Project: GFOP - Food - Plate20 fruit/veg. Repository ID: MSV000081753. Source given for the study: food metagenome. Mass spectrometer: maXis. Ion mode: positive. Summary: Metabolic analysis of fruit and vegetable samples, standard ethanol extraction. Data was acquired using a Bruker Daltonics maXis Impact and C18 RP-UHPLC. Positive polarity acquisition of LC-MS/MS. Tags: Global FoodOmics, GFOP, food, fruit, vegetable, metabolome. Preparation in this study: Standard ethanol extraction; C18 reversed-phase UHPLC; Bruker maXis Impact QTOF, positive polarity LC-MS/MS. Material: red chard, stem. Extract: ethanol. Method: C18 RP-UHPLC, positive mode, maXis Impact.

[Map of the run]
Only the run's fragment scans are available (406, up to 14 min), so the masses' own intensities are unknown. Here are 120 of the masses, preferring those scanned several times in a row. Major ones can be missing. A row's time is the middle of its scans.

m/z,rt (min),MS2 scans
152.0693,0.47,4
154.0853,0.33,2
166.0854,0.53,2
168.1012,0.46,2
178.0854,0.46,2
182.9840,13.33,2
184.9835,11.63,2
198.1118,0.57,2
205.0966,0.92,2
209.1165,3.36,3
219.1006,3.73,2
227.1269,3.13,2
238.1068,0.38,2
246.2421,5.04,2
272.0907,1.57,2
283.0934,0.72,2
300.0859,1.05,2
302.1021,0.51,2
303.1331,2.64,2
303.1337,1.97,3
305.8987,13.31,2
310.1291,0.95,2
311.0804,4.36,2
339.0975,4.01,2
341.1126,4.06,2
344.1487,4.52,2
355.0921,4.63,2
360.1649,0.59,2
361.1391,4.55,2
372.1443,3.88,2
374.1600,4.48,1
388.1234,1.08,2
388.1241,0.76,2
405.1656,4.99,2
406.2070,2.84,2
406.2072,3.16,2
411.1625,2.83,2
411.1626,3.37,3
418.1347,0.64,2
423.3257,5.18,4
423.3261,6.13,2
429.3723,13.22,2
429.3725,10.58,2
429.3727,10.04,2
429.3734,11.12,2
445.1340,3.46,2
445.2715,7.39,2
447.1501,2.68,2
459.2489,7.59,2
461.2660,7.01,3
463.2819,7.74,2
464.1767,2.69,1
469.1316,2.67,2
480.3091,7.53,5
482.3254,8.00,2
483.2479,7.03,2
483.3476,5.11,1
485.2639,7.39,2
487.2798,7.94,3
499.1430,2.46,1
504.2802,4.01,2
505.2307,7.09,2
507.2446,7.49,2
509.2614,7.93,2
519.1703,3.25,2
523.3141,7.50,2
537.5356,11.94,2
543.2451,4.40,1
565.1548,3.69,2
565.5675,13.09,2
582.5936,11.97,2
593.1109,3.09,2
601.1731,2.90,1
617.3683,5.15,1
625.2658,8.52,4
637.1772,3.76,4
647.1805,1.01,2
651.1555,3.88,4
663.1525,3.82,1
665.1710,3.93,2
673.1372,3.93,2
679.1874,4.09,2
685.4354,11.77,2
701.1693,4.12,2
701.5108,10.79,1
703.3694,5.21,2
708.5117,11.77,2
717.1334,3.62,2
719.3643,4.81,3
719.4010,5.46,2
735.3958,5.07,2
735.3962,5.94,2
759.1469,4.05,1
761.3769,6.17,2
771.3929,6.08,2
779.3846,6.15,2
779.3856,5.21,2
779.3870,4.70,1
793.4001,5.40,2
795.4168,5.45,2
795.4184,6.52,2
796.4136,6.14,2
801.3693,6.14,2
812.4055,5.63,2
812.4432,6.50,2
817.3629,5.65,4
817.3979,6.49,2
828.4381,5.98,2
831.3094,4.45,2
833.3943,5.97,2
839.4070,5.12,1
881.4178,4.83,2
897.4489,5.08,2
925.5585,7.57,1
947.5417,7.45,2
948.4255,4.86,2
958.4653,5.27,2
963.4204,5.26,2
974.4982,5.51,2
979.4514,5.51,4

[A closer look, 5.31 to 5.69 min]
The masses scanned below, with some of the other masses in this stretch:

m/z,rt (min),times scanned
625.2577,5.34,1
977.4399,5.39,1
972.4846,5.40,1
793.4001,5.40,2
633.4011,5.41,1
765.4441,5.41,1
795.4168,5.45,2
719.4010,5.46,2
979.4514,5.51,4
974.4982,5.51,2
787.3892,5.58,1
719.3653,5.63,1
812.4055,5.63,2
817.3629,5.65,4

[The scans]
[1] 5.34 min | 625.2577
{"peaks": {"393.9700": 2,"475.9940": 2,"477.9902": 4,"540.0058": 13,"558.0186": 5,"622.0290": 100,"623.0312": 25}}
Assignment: Best ion formula, uncertain: C36H37N2O8+. Much of the strong signal is not assigned to this ion.

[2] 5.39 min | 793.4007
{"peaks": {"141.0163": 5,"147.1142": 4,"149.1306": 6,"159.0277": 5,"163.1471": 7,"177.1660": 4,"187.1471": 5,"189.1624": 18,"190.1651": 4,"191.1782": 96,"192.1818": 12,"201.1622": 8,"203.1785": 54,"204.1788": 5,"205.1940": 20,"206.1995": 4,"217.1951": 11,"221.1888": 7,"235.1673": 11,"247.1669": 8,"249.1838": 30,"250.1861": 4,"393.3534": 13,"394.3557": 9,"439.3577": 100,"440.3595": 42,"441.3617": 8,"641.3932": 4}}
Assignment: Best ion formula, uncertain: C41H61O15+. (p = 0.57).
Annotated peaks: 141.0163: C6H5O4+; 149.1306: C11H17+; 159.0277: C6H7O5+; 163.1471: C12H19+; 187.1471: C14H19+; 189.1624: C14H21+; 191.1782: C14H23+; 201.1622: C15H21+; 203.1785: C15H23+; 205.1940: C15H25+; 217.1951: C16H25+; 221.1888: C15H25O+; 235.1673: C15H23O2+; 247.1669: C16H23O2+; 249.1838: C16H25O2+; 439.3577: C30H47O2+
Chance of each structure for C41H60O15 [M+H]+: Betavulgaroside II, CC1(C)CCC2(C(=O)O)CCC3(C)C(=CCC4C5(C)CCC(OC6OC(C(=O)O)C7OC(O)(C(=O)O)C(OCC(=O)O)OC7C6O)C(C)(C)C5CCC43C)C2C1 (41%); other (59%)

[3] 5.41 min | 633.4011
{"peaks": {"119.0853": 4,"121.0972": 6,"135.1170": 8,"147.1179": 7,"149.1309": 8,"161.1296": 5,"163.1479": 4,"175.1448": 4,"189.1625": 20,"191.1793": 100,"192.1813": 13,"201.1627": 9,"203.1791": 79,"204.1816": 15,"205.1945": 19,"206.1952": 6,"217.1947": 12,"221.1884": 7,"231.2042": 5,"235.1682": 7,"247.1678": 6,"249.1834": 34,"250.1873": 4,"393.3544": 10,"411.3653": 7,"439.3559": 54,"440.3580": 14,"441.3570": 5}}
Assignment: Likely Calenduloside E, CC1(C)CCC2(C(=O)O)CCC3(C)C(=CCC4C5(C)CCC(OC6OC(C(=O)O)C(O)C(O)C6O)C(C)(C)C5CCC43C)C2C1 or a close isomer (C36H56O9, [M+H]+). (p = 0.79).
Annotated peaks: 135.1170: C10H15+; 149.1309: C11H17+; 189.1625: C14H21+; 191.1793: C14H23+; 201.1627: C15H21+; 203.1791: C15H23+; 205.1945: C15H25+; 217.1947: C16H25+; 221.1884: C15H25O+; 235.1682: C15H23O2+; 247.1678: C16H23O2+; 249.1834: C16H25O2+; 439.3559: C30H47O2+; 441.3570: C26H49O5+

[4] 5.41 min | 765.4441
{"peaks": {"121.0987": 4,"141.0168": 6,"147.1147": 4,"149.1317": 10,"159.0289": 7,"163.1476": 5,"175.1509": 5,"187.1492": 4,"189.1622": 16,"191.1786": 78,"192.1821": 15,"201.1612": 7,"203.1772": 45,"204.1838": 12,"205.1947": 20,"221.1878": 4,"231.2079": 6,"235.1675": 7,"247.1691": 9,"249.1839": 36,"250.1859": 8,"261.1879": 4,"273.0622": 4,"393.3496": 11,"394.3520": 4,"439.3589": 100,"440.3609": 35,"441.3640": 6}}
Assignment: Composition C41H65O13+; not identified further. (p = 0.98). Class: Prenol lipids.
Annotated peaks: 141.0168: C6H5O4+; 149.1317: C11H17+; 159.0289: C6H7O5+; 163.1476: C12H19+; 189.1622: C14H21+; 191.1786: C14H23+; 201.1612: C15H21+; 203.1772: C15H23+; 205.1947: C15H25+; 221.1878: C15H25O+; 231.2079: C17H27+; 235.1675: C15H23O2+; 247.1691: C16H23O2+; 249.1839: C16H25O2+; 393.3496: C29H45+

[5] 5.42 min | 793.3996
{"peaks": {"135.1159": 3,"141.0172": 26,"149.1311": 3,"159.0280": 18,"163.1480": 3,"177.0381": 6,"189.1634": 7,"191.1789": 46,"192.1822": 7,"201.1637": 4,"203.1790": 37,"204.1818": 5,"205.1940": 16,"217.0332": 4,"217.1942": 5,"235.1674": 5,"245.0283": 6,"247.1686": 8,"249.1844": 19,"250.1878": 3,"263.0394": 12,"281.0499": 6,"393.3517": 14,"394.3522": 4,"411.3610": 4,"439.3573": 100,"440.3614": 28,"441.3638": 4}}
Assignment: Best ion formula, uncertain: C41H61O15+. (p = 0.57).
Annotated peaks: 141.0172: C6H5O4+; 159.0280: C6H7O5+; 177.0381: C6H9O6+; 189.1634: C14H21+; 191.1789: C14H23+; 201.1637: C15H21+; 203.1790: C15H23+; 205.1940: C15H25+; 217.0332: C8H9O7+; 217.1942: C16H25+; 235.1674: C15H23O2+; 245.0283: C9H9O8+; 247.1686: C16H23O2+; 249.1844: C16H25O2+; 263.0394: C9H11O9+; 281.0499: C9H13O10+; 393.3517: C29H45+; 439.3573: C30H47O2+
Chance of each structure for C41H60O15 [M+H]+: Betavulgaroside II, CC1(C)CCC2(C(=O)O)CCC3(C)C(=CCC4C5(C)CCC(OC6OC(C(=O)O)C7OC(O)(C(=O)O)C(OCC(=O)O)OC7C6O)C(C)(C)C5CCC43C)C2C1 (41%); other (59%)

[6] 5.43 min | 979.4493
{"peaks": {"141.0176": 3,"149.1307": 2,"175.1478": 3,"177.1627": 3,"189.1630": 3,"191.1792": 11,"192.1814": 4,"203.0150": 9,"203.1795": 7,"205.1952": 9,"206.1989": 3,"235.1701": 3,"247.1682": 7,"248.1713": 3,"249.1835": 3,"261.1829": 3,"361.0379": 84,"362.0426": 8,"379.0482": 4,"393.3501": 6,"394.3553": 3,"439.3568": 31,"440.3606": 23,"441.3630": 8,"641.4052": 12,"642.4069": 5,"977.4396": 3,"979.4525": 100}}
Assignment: Likely Betavulgaroside III, CC1(C)CCC2(C(=O)OC3OC(CO)C(O)C(O)C3O)CCC3(C)C(=CCC4C5(C)CCC(OC6OC(C(=O)O)C(O)C(OC(OCC(=O)O)C(O)C(=O)O)C6O)C(C)(C)C5CCC43C)C2C1 or a close isomer (C47H72O20, [M+Na]+). (p = 0.74). Class: Prenol lipids.
Annotated peaks: 191.1792: C14H23+; 203.0150: C5H8NaO7+; 203.1795: C15H23+; 205.1952: C15H25+; 247.1682: C16H23O2+; 393.3501: C29H45+; 439.3568: C30H47O2+; 979.4525: precursor

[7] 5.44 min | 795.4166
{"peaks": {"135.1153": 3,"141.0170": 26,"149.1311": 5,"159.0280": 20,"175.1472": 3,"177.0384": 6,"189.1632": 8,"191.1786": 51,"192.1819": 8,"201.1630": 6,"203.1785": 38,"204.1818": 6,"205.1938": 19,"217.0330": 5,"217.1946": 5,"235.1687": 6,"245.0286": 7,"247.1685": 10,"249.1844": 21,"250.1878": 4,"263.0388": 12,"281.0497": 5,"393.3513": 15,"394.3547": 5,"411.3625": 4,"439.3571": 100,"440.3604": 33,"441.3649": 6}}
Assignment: [M+H]+ of C41H62O15; a weak lead is Betavulgaroside IV, CC1(C)CCC2(C(=O)O)CCC3(C)C(=CCC4C5(C)CCC(OC6OC(C(=O)O)C(O)C(OC(OCC(=O)O)C(O)C(=O)O)C6O)C(C)(C)C5CCC43C)C2C1 or something close to it. (p = 0.52).
Annotated peaks: 141.0170: C6H5O4+; 149.1311: C11H17+; 159.0280: C6H7O5+; 177.0384: C6H9O6+; 189.1632: C14H21+; 191.1786: C14H23+; 201.1630: C15H21+; 203.1785: C15H23+; 205.1938: C15H25+; 217.0330: C8H9O7+; 217.1946: C16H25+; 235.1687: C15H23O2+; 245.0286: C9H9O8+; 247.1685: C16H23O2+; 249.1844: C16H25O2+; 263.0388: C9H11O9+; 281.0497: C9H13O10+; 393.3513: C29H45+; 439.3571: C30H47O2+
Chance of each structure for C41H62O15 [M+H]+: Betavulgaroside IV, CC1(C)CCC2(C(=O)O)CCC3(C)C(=CCC4C5(C)CCC(OC6OC(C(=O)O)C(O)C(OC(OCC(=O)O)C(O)C(=O)O)C6O)C(C)(C)C5CCC43C)C2C1 (40%); other (60%)

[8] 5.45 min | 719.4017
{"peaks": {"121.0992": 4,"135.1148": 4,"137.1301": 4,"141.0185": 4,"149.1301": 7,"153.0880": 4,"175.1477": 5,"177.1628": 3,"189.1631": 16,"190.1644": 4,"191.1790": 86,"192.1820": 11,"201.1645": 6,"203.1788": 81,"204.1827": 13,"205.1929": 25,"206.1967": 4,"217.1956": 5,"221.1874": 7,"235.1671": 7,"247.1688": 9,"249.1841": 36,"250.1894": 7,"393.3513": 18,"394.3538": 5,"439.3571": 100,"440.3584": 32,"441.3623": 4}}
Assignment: Likely formula C39H58O12 ([M+H]+, ion C39H59O12+). (p = 0.77).
Annotated peaks: 149.1301: C11H17+; 175.1477: C13H19+; 189.1631: C14H21+; 191.1790: C14H23+; 203.1788: C15H23+; 205.1929: C15H25+; 221.1874: C15H25O+; 235.1671: C15H23O2+; 247.1688: C16H23O2+; 249.1841: C16H25O2+; 393.3513: C29H45+; 439.3571: C30H47O2+

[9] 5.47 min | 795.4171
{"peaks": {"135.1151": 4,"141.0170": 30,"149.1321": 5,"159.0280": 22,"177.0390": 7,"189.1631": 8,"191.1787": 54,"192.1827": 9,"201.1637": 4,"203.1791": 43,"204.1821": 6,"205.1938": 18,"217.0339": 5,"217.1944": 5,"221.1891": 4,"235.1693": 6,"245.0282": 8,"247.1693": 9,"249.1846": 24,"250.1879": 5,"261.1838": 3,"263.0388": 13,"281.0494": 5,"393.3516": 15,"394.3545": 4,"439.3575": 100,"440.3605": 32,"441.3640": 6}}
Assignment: [M+H]+ of C41H62O15; a weak lead is Betavulgaroside IV, CC1(C)CCC2(C(=O)O)CCC3(C)C(=CCC4C5(C)CCC(OC6OC(C(=O)O)C(O)C(OC(OCC(=O)O)C(O)C(=O)O)C6O)C(C)(C)C5CCC43C)C2C1 or something close to it. (p = 0.52).
Annotated peaks: 135.1151: C10H15+; 141.0170: C6H5O4+; 149.1321: C11H17+; 159.0280: C6H7O5+; 177.0390: C6H9O6+; 189.1631: C14H21+; 191.1787: C14H23+; 201.1637: C15H21+; 203.1791: C15H23+; 205.1938: C15H25+; 217.0339: C8H9O7+; 217.1944: C16H25+; 235.1693: C15H23O2+; 245.0282: C9H9O8+; 247.1693: C16H23O2+; 249.1846: C16H25O2+; 263.0388: C9H11O9+; 281.0494: C9H13O10+; 393.3516: C29H45+; 439.3575: C30H47O2+
Chance of each structure for C41H62O15 [M+H]+: Betavulgaroside IV, CC1(C)CCC2(C(=O)O)CCC3(C)C(=CCC4C5(C)CCC(OC6OC(C(=O)O)C(O)C(OC(OCC(=O)O)C(O)C(=O)O)C6O)C(C)(C)C5CCC43C)C2C1 (40%); other (60%)

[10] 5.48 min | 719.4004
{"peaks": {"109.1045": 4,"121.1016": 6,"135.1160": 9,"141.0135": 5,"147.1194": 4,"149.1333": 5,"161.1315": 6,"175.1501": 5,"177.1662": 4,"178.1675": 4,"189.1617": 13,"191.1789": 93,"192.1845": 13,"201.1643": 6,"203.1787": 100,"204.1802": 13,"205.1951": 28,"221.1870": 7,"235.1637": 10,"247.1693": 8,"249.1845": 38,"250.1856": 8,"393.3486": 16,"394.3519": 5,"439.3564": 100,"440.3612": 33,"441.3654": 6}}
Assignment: Likely formula C39H58O12 ([M+H]+, ion C39H59O12+). (p = 0.77).
Annotated peaks: 121.1016: C9H13+; 135.1160: C10H15+; 161.1315: C12H17+; 189.1617: C14H21+; 191.1789: C14H23+; 203.1787: C15H23+; 205.1951: C15H25+; 221.1870: C15H25O+; 247.1693: C16H23O2+; 249.1845: C16H25O2+; 393.3486: C29H45+; 439.3564: C30H47O2+

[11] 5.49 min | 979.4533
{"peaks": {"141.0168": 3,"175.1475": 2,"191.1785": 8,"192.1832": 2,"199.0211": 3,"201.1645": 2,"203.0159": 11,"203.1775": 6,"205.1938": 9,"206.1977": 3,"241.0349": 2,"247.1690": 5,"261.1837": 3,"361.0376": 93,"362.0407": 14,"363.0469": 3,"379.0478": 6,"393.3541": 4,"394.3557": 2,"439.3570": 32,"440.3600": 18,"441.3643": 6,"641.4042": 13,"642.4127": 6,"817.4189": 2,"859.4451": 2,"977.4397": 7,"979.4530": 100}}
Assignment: Likely Betavulgaroside III, CC1(C)CCC2(C(=O)OC3OC(CO)C(O)C(O)C3O)CCC3(C)C(=CCC4C5(C)CCC(OC6OC(C(=O)O)C(O)C(OC(OCC(=O)O)C(O)C(=O)O)C6O)C(C)(C)C5CCC43C)C2C1 or a close isomer (C47H72O20, [M+Na]+). (p = 0.76). Class: Prenol lipids.
Annotated peaks: 191.1785: C14H23+; 203.1775: C15H23+; 205.1938: C15H25+; 247.1690: C16H23O2+; 439.3570: C30H47O2+; 979.4530: precursor

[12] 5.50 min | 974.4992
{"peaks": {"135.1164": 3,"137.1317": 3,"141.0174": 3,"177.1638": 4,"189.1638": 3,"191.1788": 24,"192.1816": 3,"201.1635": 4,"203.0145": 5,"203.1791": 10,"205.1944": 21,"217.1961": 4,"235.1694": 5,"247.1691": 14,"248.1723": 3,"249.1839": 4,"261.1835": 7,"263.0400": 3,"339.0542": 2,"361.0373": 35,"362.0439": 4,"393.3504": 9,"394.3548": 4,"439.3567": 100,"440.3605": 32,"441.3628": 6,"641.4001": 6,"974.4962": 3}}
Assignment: Comes out with scan 6, and the two masses fit one molecule, C47H72O20, as [M+Na]+ there and [M+NH4]+ here. Betavulgaroside III, CC1(C)CCC2(C(=O)OC3OC(CO)C(O)C(O)C3O)CCC3(C)C(=CCC4C5(C)CCC(OC6OC(C(=O)O)C(O)C(OC(OCC(=O)O)C(O)C(=O)O)C6O)C(C)(C)C5CCC43C)C2C1 or a close isomer (C47H72O20, [M+NH4]+). (p = 0.92).
Annotated peaks: 191.1788: C14H23+; 201.1635: C15H21+; 203.1791: C15H23+; 205.1944: C15H25+; 235.1694: C15H23O2+; 247.1691: C16H23O2+; 249.1839: C16H25O2+; 261.1835: C17H25O2+; 361.0373: C13H13O12+; 393.3504: C29H45+; 439.3567: C30H47O2+; 641.4001: C38H57O8+; 974.4962: precursor
Chance of each structure for C47H72O20 [M+NH4]+: Betavulgaroside III, CC1(C)CCC2(C(=O)OC3OC(CO)C(O)C(O)C3O)CCC3(C)C(=CCC4C5(C)CCC(OC6OC(C(=O)O)C(O)C(OC(OCC(=O)O)C(O)C(=O)O)C6O)C(C)(C)C5CCC43C)C2C1 (45%); other (55%)

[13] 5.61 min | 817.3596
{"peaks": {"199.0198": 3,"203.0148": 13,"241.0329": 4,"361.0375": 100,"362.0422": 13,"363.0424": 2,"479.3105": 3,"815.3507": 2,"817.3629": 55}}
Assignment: Best ion formula, uncertain: C40H58NaO16+. (p = 0.66).
Annotated peaks: 203.0148: C5H8NaO7+; 241.0329: C10H9O7+; 817.3629: precursor

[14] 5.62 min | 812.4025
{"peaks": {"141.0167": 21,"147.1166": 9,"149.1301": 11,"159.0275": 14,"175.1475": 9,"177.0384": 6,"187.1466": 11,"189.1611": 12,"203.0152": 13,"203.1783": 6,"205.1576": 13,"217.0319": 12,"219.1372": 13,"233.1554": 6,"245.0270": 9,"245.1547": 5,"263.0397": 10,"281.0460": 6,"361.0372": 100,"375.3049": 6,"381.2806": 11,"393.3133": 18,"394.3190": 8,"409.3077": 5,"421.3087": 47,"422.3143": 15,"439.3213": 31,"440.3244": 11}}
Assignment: Best ion formula, uncertain: C40H62NO16+. (p = 0.53).
Annotated peaks: 141.0167: C6H5O4+; 147.1166: C11H15+; 149.1301: C11H17+; 159.0275: C6H7O5+; 175.1475: C13H19+; 177.0384: C6H9O6+; 187.1466: C14H19+; 189.1611: C14H21+; 203.1783: C15H23+; 205.1576: C14H21O+; 217.0319: C8H9O7+; 219.1372: C14H19O2+; 245.0270: C9H9O8+; 263.0397: C9H11O9+; 361.0372: C13H13O12+; 381.2806: C19H41O7+; 393.3133: C28H41O+; 409.3077: C28H41O2+; 421.3087: C29H41O2+

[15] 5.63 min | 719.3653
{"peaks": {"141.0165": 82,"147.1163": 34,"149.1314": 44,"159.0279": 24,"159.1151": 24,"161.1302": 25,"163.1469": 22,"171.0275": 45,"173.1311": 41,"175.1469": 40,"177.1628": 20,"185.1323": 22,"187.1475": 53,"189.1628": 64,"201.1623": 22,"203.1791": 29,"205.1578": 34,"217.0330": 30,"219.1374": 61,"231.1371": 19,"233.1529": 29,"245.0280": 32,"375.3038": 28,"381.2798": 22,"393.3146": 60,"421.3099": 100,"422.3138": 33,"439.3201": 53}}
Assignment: Tentative formulas, best first: C38H55O13+, score 0.13. Fragments with one fitting formula: 163.1469 C12H19+, 149.1314 C11H17+, 147.1163 C11H15+.

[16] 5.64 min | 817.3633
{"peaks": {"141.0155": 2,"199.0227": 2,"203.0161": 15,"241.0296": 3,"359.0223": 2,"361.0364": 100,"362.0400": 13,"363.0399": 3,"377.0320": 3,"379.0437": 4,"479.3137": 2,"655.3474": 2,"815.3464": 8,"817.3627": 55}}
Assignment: Best ion formula, uncertain: C40H58NaO16+. (p = 0.66)

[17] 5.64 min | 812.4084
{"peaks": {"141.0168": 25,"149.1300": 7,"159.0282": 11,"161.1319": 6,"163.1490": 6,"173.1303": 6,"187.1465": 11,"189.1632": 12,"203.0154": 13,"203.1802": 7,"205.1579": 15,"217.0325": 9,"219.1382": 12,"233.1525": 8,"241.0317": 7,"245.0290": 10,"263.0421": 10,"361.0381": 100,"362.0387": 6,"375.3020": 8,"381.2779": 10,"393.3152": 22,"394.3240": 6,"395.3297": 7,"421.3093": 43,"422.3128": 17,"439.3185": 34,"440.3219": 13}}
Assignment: Best ion formula, uncertain: C40H62NO16+. (p = 0.53).
Annotated peaks: 141.0168: C6H5O4+; 159.0282: C6H7O5+; 161.1319: C12H17+; 173.1303: C13H17+; 187.1465: C14H19+; 189.1632: C14H21+; 203.0154: C7H7O7+; 205.1579: C14H21O+; 217.0325: C8H9O7+; 219.1382: C14H19O2+; 233.1525: C15H21O2+; 241.0317: C10H9O7+; 245.0290: C9H9O8+; 361.0381: C13H13O12+; 375.3020: C28H39+; 381.2779: C26H37O2+; 395.3297: C28H43O+; 439.3185: C29H43O3+

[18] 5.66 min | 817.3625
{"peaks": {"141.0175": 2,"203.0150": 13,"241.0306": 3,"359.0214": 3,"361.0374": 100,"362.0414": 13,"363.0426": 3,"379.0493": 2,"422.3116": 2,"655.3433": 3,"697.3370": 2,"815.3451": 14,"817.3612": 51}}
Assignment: Best ion formula, uncertain: C40H58NaO16+. (p = 0.66).
Annotated peaks: 203.0150: C5H8NaO7+; 817.3612: precursor

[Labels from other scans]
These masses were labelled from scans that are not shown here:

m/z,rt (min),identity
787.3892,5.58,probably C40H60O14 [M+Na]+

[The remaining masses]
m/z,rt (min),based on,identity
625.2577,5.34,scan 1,tentatively C36H37N2O8+ (the spectrum may be mixed)
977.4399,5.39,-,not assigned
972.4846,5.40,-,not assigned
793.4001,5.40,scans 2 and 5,tentatively C41H61O15+
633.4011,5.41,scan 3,"likely Calenduloside E or an isomer, C36H56O9 [M+H]+"
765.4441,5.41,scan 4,C41H65O13+
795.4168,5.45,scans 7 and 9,"tentatively Betavulgaroside IV or an isomer, C41H62O15 [M+H]+"
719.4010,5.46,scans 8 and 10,probably C39H58O12 [M+H]+
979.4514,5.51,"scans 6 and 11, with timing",probably [M+Na]+ of the molecule that gives 974.4982 (Betavulgaroside III or an isomer)
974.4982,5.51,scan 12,"Betavulgaroside III or an isomer, C47H72O20 [M+NH4]+"
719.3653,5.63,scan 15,not assigned
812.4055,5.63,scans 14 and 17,tentatively C40H62NO16+
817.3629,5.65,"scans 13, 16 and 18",tentatively C40H58NaO16+

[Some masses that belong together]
- At 5.51 min, 2 masses probably come from one molecule, Betavulgaroside III or an isomer (C47H72O20): 974.4982 [M+NH4]+ and 979.4514 [M+Na]+.